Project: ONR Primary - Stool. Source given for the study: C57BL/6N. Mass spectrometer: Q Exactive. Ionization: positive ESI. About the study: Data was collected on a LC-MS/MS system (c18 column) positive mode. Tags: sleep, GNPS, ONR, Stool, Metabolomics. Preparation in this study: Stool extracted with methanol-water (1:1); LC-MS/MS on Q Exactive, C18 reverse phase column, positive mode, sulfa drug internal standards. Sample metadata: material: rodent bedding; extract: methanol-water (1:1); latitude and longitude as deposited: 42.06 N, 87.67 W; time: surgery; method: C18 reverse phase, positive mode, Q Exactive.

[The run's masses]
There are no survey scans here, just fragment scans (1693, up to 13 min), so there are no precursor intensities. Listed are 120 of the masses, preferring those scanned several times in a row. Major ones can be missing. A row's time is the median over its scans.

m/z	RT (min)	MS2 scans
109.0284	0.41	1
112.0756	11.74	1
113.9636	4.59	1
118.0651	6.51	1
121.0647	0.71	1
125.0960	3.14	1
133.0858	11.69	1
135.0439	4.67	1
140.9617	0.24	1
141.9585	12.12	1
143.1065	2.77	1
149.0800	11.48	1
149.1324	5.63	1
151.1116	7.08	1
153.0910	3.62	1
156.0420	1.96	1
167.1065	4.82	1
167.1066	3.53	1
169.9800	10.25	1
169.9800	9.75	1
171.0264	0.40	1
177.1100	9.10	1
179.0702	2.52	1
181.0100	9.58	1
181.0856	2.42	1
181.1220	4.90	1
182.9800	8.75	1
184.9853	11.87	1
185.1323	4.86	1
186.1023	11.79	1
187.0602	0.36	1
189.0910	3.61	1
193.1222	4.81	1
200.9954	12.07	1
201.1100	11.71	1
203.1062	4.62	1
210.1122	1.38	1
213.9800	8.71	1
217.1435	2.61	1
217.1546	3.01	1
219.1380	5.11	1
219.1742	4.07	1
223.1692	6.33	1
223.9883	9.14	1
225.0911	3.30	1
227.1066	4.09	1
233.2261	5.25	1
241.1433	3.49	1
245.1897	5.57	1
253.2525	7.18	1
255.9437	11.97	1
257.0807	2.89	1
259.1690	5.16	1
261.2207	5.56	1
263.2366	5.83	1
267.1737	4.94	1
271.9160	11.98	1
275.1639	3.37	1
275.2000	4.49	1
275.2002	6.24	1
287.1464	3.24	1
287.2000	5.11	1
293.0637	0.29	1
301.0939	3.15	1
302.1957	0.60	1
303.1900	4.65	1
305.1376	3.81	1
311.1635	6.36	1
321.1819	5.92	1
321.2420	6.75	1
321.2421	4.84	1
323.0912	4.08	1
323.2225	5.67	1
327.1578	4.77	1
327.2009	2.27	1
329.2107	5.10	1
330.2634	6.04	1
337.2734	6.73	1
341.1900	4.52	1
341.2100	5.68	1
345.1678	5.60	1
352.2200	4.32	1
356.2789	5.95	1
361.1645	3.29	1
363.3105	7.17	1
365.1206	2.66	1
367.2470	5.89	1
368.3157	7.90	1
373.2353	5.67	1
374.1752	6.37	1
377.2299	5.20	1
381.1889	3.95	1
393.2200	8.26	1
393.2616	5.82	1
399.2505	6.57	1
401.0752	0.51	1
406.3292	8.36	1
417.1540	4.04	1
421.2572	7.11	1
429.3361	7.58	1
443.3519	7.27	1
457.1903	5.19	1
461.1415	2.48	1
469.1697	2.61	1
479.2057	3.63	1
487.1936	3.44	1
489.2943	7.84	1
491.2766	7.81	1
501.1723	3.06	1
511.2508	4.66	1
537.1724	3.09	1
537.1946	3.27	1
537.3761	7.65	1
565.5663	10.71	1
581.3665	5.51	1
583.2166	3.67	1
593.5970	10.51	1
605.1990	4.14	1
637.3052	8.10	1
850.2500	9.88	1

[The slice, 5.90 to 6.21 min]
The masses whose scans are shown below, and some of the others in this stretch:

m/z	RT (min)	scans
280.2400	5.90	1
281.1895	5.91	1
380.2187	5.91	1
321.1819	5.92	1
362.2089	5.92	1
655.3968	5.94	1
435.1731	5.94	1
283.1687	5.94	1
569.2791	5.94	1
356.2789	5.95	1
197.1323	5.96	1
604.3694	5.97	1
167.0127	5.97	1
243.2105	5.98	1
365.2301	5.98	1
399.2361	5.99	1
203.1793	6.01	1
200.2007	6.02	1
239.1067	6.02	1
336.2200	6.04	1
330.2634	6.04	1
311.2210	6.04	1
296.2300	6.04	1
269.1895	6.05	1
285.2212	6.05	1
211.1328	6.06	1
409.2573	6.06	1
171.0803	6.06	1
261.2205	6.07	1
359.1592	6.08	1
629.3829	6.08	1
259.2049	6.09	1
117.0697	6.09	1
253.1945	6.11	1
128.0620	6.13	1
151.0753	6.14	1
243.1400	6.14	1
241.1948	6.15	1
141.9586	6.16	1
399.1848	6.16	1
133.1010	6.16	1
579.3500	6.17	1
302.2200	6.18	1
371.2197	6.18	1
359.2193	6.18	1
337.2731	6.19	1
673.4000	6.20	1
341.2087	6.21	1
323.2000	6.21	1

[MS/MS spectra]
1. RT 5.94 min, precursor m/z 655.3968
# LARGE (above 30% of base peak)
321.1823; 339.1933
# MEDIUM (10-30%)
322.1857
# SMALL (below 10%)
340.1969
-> Tentative composition C40H56NaO6+. Estimated probability 0.75.
Assigned peaks:
321.1823 C20H26NaO2+
339.1933 C20H28NaO3+

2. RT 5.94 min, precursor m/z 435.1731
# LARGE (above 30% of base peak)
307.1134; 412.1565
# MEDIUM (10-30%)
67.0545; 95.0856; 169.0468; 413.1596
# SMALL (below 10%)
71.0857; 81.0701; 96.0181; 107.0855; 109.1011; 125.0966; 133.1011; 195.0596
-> Fragments with one fitting formula: 133.1011 C10H13+, 125.0966 C8H13O+, 109.1011 C8H13+, 107.0855 C8H11+, 95.0856 C7H11+, 81.0701 C6H9+, 71.0857 C5H11+, 67.0545 C5H7+.

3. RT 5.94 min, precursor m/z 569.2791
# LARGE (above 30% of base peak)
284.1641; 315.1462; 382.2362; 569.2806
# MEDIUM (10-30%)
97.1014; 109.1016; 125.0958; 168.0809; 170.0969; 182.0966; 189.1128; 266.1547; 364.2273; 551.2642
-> Fragments with one fitting formula: 170.0969 C12H12N+, 125.0958 C8H13O+, 109.1016 C8H13+, 97.1014 C7H13+.

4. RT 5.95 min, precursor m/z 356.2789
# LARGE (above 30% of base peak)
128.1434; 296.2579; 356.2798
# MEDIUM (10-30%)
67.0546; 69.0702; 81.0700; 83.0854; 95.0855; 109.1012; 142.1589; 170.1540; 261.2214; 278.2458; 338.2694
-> The ion is C20H38NO4+. Estimated probability 1.00.
Assigned peaks:
67.0546 C5H7+
69.0702 C5H9+
81.0700 C6H9+
83.0854 C6H11+
95.0855 C7H11+
109.1012 C8H13+
128.1434 C8H18N+
142.1589 C9H20N+
170.1540 C10H20NO+
261.2214 C18H29O+
296.2579 C18H34NO2+ (loss of C2H4O2)
338.2694 C20H36NO3+ (loss of H2O)
356.2798 C20H38NO4+ precursor

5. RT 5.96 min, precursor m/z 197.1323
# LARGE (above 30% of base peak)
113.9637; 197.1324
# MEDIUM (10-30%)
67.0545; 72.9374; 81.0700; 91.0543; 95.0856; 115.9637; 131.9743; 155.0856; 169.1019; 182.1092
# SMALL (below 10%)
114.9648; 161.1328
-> Tentative composition C15H17+. Estimated probability 0.76.
Assigned peaks:
67.0545 C5H7+
81.0700 C6H9+
91.0543 C7H7+
95.0856 C7H11+
155.0856 C12H11+ (loss of C3H6)
169.1019 C13H13+ (loss of C2H4)
182.1092 C14H14+•
197.1324 C15H17+ precursor

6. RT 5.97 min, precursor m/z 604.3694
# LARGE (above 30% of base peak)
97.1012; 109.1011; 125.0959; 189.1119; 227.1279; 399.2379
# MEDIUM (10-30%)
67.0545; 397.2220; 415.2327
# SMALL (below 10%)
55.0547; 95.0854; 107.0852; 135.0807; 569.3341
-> Tentative composition C30H54NO11+.
Assigned peaks:
55.0547 C4H7+
67.0545 C5H7+
95.0854 C7H11+
97.1012 C7H13+
107.0852 C8H11+
109.1011 C8H13+
125.0959 C8H13O+
135.0807 C9H11O+
189.1119 C9H17O4+
227.1279 C12H19O4+
397.2220 C21H33O7+
399.2379 C21H35O7+
415.2327 C21H35O8+

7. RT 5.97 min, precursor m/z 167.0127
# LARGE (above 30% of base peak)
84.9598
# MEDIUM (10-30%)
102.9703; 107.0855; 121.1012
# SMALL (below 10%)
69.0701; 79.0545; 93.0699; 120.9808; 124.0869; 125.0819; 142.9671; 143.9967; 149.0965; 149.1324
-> Probably not a sample metabolite as such: calcium adduct ion, CaC5H7N2O2+. Estimated probability 0.54.

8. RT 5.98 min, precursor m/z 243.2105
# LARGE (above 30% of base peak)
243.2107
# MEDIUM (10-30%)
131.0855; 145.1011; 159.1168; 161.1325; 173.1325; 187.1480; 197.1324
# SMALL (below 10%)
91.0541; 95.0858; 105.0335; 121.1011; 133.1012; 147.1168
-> Tentative composition C18H27+. Estimated probability 0.78.
Assigned peaks:
91.0541 C7H7+
95.0858 C7H11+
121.1011 C9H13+
131.0855 C10H11+
133.1012 C10H13+
145.1011 C11H13+ (loss of C7H14)
147.1168 C11H15+ (loss of C7H12)
159.1168 C12H15+ (loss of C6H12)
161.1325 C12H17+ (loss of C6H10)
173.1325 C13H17+ (loss of C5H10)
187.1480 C14H19+ (loss of C4H8)
243.2107 C18H27+ precursor

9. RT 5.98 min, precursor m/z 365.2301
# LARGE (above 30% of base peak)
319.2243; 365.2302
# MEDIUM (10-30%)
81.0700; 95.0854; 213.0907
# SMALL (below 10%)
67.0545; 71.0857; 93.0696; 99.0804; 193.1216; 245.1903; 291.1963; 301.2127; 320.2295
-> Tentative composition C19H34NaO5+. Estimated probability 0.68.
Assigned peaks:
67.0545 C5H7+
71.0857 C5H11+
81.0700 C6H9+
93.0696 C7H9+
95.0854 C7H11+
99.0804 C6H11O+
193.1216 C12H17O2+
245.1903 C17H25O+
291.1963 C18H27O3+
301.2127 C18H30NaO2+ (loss of CH2O2 + H2O)
319.2243 C18H32NaO3+ (loss of CH2O2)
365.2302 C19H34NaO5+ precursor

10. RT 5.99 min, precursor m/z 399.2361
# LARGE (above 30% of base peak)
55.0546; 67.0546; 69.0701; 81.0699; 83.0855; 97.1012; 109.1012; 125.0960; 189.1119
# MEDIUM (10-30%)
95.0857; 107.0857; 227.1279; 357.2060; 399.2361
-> Tentative composition C21H35O7+. This scan alone may not settle the call. Estimated probability 0.86.
Assigned peaks:
55.0546 C4H7+
67.0546 C5H7+
69.0701 C5H9+
81.0699 C6H9+
83.0855 C6H11+
95.0857 C7H11+
97.1012 C7H13+
107.0857 C8H11+
109.1012 C8H13+
125.0960 C8H13O+
189.1119 C9H17O4+
227.1279 C12H19O4+
399.2361 C21H35O7+ precursor

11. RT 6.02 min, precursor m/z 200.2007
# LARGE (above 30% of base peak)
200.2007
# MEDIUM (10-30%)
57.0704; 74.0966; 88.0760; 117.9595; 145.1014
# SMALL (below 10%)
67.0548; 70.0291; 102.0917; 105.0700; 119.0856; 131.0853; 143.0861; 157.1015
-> Likely formula C12H25NO ([M+H]+, ion C12H26NO+).

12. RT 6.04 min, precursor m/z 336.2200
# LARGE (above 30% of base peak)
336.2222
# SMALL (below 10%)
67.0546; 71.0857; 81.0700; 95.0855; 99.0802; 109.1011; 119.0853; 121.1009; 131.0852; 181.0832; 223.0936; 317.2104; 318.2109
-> Fragments with one fitting formula: 131.0852 C10H11+, 121.1009 C9H13+, 119.0853 C9H11+, 109.1011 C8H13+, 99.0802 C6H11O+, 95.0855 C7H11+, 81.0700 C6H9+, 71.0857 C5H11+, 67.0546 C5H7+.

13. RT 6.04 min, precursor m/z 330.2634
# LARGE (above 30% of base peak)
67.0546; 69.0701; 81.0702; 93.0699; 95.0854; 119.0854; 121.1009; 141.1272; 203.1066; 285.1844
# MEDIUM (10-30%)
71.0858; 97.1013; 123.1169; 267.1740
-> Likely formula C18H32O4 ([M+NH4]+, ion C18H36NO4+). Estimated probability 0.85.
Assigned peaks:
67.0546 C5H7+
69.0701 C5H9+
71.0858 C5H11+
81.0702 C6H9+
93.0699 C7H9+
95.0854 C7H11+
97.1013 C7H13+
119.0854 C9H11+
121.1009 C9H13+
123.1169 C9H15+
141.1272 C9H17O+

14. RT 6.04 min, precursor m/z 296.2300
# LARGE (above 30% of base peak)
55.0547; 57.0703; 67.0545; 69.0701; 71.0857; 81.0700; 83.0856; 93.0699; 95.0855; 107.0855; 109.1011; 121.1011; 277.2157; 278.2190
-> Tentatively the lipid FA 18:3;O (C18H30O3, [M+H]+). The selected precursor is its M+1 isotope peak. Estimated probability 0.66.

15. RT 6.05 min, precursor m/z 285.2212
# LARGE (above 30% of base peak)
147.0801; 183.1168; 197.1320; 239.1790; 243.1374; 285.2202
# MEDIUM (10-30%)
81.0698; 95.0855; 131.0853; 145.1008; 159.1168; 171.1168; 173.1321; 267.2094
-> The ion is C20H29O+. Estimated probability 1.00.
Assigned peaks:
81.0698 C6H9+
95.0855 C7H11+
131.0853 C10H11+
145.1008 C11H13+
147.0801 C10H11O+
159.1168 C12H15+
171.1168 C13H15+
173.1321 C13H17+
183.1168 C14H15+
197.1320 C15H17+ (loss of C5H12O)
239.1790 C18H23+ (loss of C2H6O)
285.2202 C20H29O+ precursor

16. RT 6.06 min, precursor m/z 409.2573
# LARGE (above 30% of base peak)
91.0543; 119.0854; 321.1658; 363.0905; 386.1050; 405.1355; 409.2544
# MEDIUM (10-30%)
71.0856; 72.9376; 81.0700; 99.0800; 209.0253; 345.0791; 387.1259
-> Fragments with one fitting formula: 119.0854 C9H11+, 91.0543 C7H7+, 81.0700 C6H9+, 71.0856 C5H11+.

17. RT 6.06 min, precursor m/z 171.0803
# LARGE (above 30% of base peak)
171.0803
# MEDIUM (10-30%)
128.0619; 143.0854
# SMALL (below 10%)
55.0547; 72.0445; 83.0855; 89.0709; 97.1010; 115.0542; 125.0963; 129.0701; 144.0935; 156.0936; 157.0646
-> The ion is C12H11O+. Estimated probability 1.00.
Assigned peaks:
55.0547 C4H7+
115.0542 C9H7+ (loss of C3H4O)
128.0619 C10H8+•
129.0701 C10H9+ (loss of C2H2O)
143.0854 C11H11+ (loss of CO)
157.0646 C11H9O+ (loss of CH2)
171.0803 C12H11O+ precursor

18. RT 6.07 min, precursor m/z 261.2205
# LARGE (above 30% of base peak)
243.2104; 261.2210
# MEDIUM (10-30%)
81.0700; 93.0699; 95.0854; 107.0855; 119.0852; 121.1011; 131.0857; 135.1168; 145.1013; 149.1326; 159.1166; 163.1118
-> Tentatively the lipid FA 18:3 (C18H30O2, [M+H-H2O]+). Estimated probability 0.53.
Assigned peaks:
81.0700 C6H9+
93.0699 C7H9+
95.0854 C7H11+
107.0855 C8H11+
119.0852 C9H11+
121.1011 C9H13+
131.0857 C10H11+
135.1168 C10H15+
145.1013 C11H13+
149.1326 C11H17+
159.1166 C12H15+
163.1118 C11H15O+ (loss of C7H14)
243.2104 C18H27+ (loss of H2O)
261.2210 C18H29O+ precursor

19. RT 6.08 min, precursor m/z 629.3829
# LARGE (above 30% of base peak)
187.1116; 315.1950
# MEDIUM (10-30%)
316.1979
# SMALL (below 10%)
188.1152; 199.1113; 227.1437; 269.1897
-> The ion is C40H53O6+. Estimated probability 0.96. Likely class: Prenol lipids.
Assigned peaks:
187.1116 C13H15O+
199.1113 C14H15O+
227.1437 C16H19O+
269.1897 C19H25O+
315.1950 C20H27O3+

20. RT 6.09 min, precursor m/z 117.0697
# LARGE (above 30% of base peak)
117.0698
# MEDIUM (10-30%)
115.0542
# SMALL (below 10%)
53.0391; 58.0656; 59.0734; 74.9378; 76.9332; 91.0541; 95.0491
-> The ion is C9H9+.

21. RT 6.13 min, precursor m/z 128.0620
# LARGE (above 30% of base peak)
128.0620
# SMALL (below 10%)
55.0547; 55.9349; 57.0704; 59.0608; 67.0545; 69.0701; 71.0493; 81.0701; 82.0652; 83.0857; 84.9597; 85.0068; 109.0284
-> No annotation.

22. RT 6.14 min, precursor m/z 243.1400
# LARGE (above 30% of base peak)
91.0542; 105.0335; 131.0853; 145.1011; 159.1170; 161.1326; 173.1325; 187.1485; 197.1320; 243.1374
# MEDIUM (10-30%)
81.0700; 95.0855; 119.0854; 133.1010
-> Fragments with one fitting formula: 161.1326 C12H17+, 159.1170 C12H15+, 95.0855 C7H11+, 81.0700 C6H9+.

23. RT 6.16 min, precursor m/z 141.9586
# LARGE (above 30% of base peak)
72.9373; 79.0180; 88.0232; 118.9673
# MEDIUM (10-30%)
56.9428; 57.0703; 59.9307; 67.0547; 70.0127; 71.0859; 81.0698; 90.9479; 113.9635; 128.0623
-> Reads as inorganic or metal-containing ion. Estimated probability 0.80.

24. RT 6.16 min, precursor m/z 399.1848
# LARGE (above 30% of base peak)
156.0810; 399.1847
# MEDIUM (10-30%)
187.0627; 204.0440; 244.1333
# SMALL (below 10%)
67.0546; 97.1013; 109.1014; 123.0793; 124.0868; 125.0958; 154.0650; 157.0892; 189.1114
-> Fragments with one fitting formula: 156.0810 C11H10N+, 125.0958 C8H13O+, 124.0868 C6H10N3+, 109.1014 C8H13+, 97.1013 C7H13+, 67.0546 C5H7+. Candidate ion formulas, none certain: C21H27N4O2S+ 0.37.

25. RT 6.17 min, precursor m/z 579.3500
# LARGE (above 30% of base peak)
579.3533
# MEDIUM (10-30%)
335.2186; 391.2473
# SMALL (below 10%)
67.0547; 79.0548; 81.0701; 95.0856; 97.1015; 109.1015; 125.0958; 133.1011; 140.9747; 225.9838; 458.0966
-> Fragments with one fitting formula: 133.1011 C10H13+, 125.0958 C8H13O+, 109.1015 C8H13+, 97.1015 C7H13+, 95.0856 C7H11+, 81.0701 C6H9+, 79.0548 C6H7+, 67.0547 C5H7+.

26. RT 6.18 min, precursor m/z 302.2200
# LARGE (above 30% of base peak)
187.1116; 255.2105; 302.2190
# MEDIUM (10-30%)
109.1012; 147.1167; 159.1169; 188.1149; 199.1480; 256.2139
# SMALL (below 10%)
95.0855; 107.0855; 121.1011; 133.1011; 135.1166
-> Tentative composition C20H29O2+. The selected precursor is its M+1 isotope peak. Estimated probability 0.51.

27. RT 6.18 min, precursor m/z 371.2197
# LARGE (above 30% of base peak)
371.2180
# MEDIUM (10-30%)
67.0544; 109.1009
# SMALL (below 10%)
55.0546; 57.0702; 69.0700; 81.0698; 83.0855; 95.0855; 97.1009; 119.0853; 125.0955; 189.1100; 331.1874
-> Fragments with one fitting formula: 119.0853 C9H11+, 109.1009 C8H13+, 97.1009 C7H13+, 95.0855 C7H11+, 83.0855 C6H11+, 81.0698 C6H9+, 69.0700 C5H9+, 67.0544 C5H7+, 57.0702 C4H9+, 55.0546 C4H7+.

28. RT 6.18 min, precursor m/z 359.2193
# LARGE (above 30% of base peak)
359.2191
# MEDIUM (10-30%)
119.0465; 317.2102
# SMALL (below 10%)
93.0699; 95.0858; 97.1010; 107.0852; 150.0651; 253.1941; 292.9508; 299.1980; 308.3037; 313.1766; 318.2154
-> Tentative composition C20H32NaO4+. Estimated probability 0.85.
Assigned peaks:
93.0699 C7H9+
95.0858 C7H11+
97.1010 C7H13+
107.0852 C8H11+
119.0465 C6H8NaO+
253.1941 C19H25+
299.1980 C18H28NaO2+ (loss of C2H4O2)
313.1766 C18H26NaO3+ (loss of C2H6O)
317.2102 C20H29O3+
359.2191 C20H32NaO4+ precursor

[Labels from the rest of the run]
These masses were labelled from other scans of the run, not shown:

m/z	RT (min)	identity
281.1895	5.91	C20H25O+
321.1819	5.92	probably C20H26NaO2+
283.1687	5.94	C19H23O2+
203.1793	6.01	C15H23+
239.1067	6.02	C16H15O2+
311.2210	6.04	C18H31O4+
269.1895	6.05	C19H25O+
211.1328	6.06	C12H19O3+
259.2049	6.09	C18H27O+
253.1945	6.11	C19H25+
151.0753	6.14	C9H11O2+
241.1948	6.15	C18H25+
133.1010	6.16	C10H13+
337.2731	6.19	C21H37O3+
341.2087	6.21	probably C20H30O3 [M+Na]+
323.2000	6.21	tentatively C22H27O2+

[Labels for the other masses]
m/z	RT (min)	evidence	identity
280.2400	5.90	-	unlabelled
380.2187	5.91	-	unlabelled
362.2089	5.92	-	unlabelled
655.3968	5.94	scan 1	tentatively C40H56NaO6+
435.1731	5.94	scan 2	unlabelled
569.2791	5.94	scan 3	unlabelled
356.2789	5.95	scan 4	C20H38NO4+
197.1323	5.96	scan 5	tentatively C15H17+
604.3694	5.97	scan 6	tentatively C30H54NO11+
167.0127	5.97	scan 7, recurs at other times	probably a calcium adduct ion (perhaps background, or a peak's tail)
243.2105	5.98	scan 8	tentatively C18H27+
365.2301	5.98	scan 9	tentatively C19H34NaO5+
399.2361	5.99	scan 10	tentatively C21H35O7+
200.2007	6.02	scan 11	probably C12H25NO [M+H]+
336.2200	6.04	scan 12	unlabelled
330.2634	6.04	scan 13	probably C18H32O4 [M+NH4]+
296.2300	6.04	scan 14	perhaps an isotope peak of C18H31O3+
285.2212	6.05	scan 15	C20H29O+
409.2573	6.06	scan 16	unlabelled
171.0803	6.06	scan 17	C12H11O+
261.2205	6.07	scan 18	tentatively FA 18:3, C18H30O2 [M+H-H2O]+
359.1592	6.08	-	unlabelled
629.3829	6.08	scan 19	C40H53O6+
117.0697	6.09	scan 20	probably C9H9+
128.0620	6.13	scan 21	unlabelled
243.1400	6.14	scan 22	unlabelled
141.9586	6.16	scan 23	probably an inorganic or metal-containing ion
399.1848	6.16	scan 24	unlabelled
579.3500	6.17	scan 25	unlabelled
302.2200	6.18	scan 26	perhaps an isotope peak of C20H29O2+
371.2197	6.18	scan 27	unlabelled
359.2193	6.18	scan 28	tentatively C20H32NaO4+
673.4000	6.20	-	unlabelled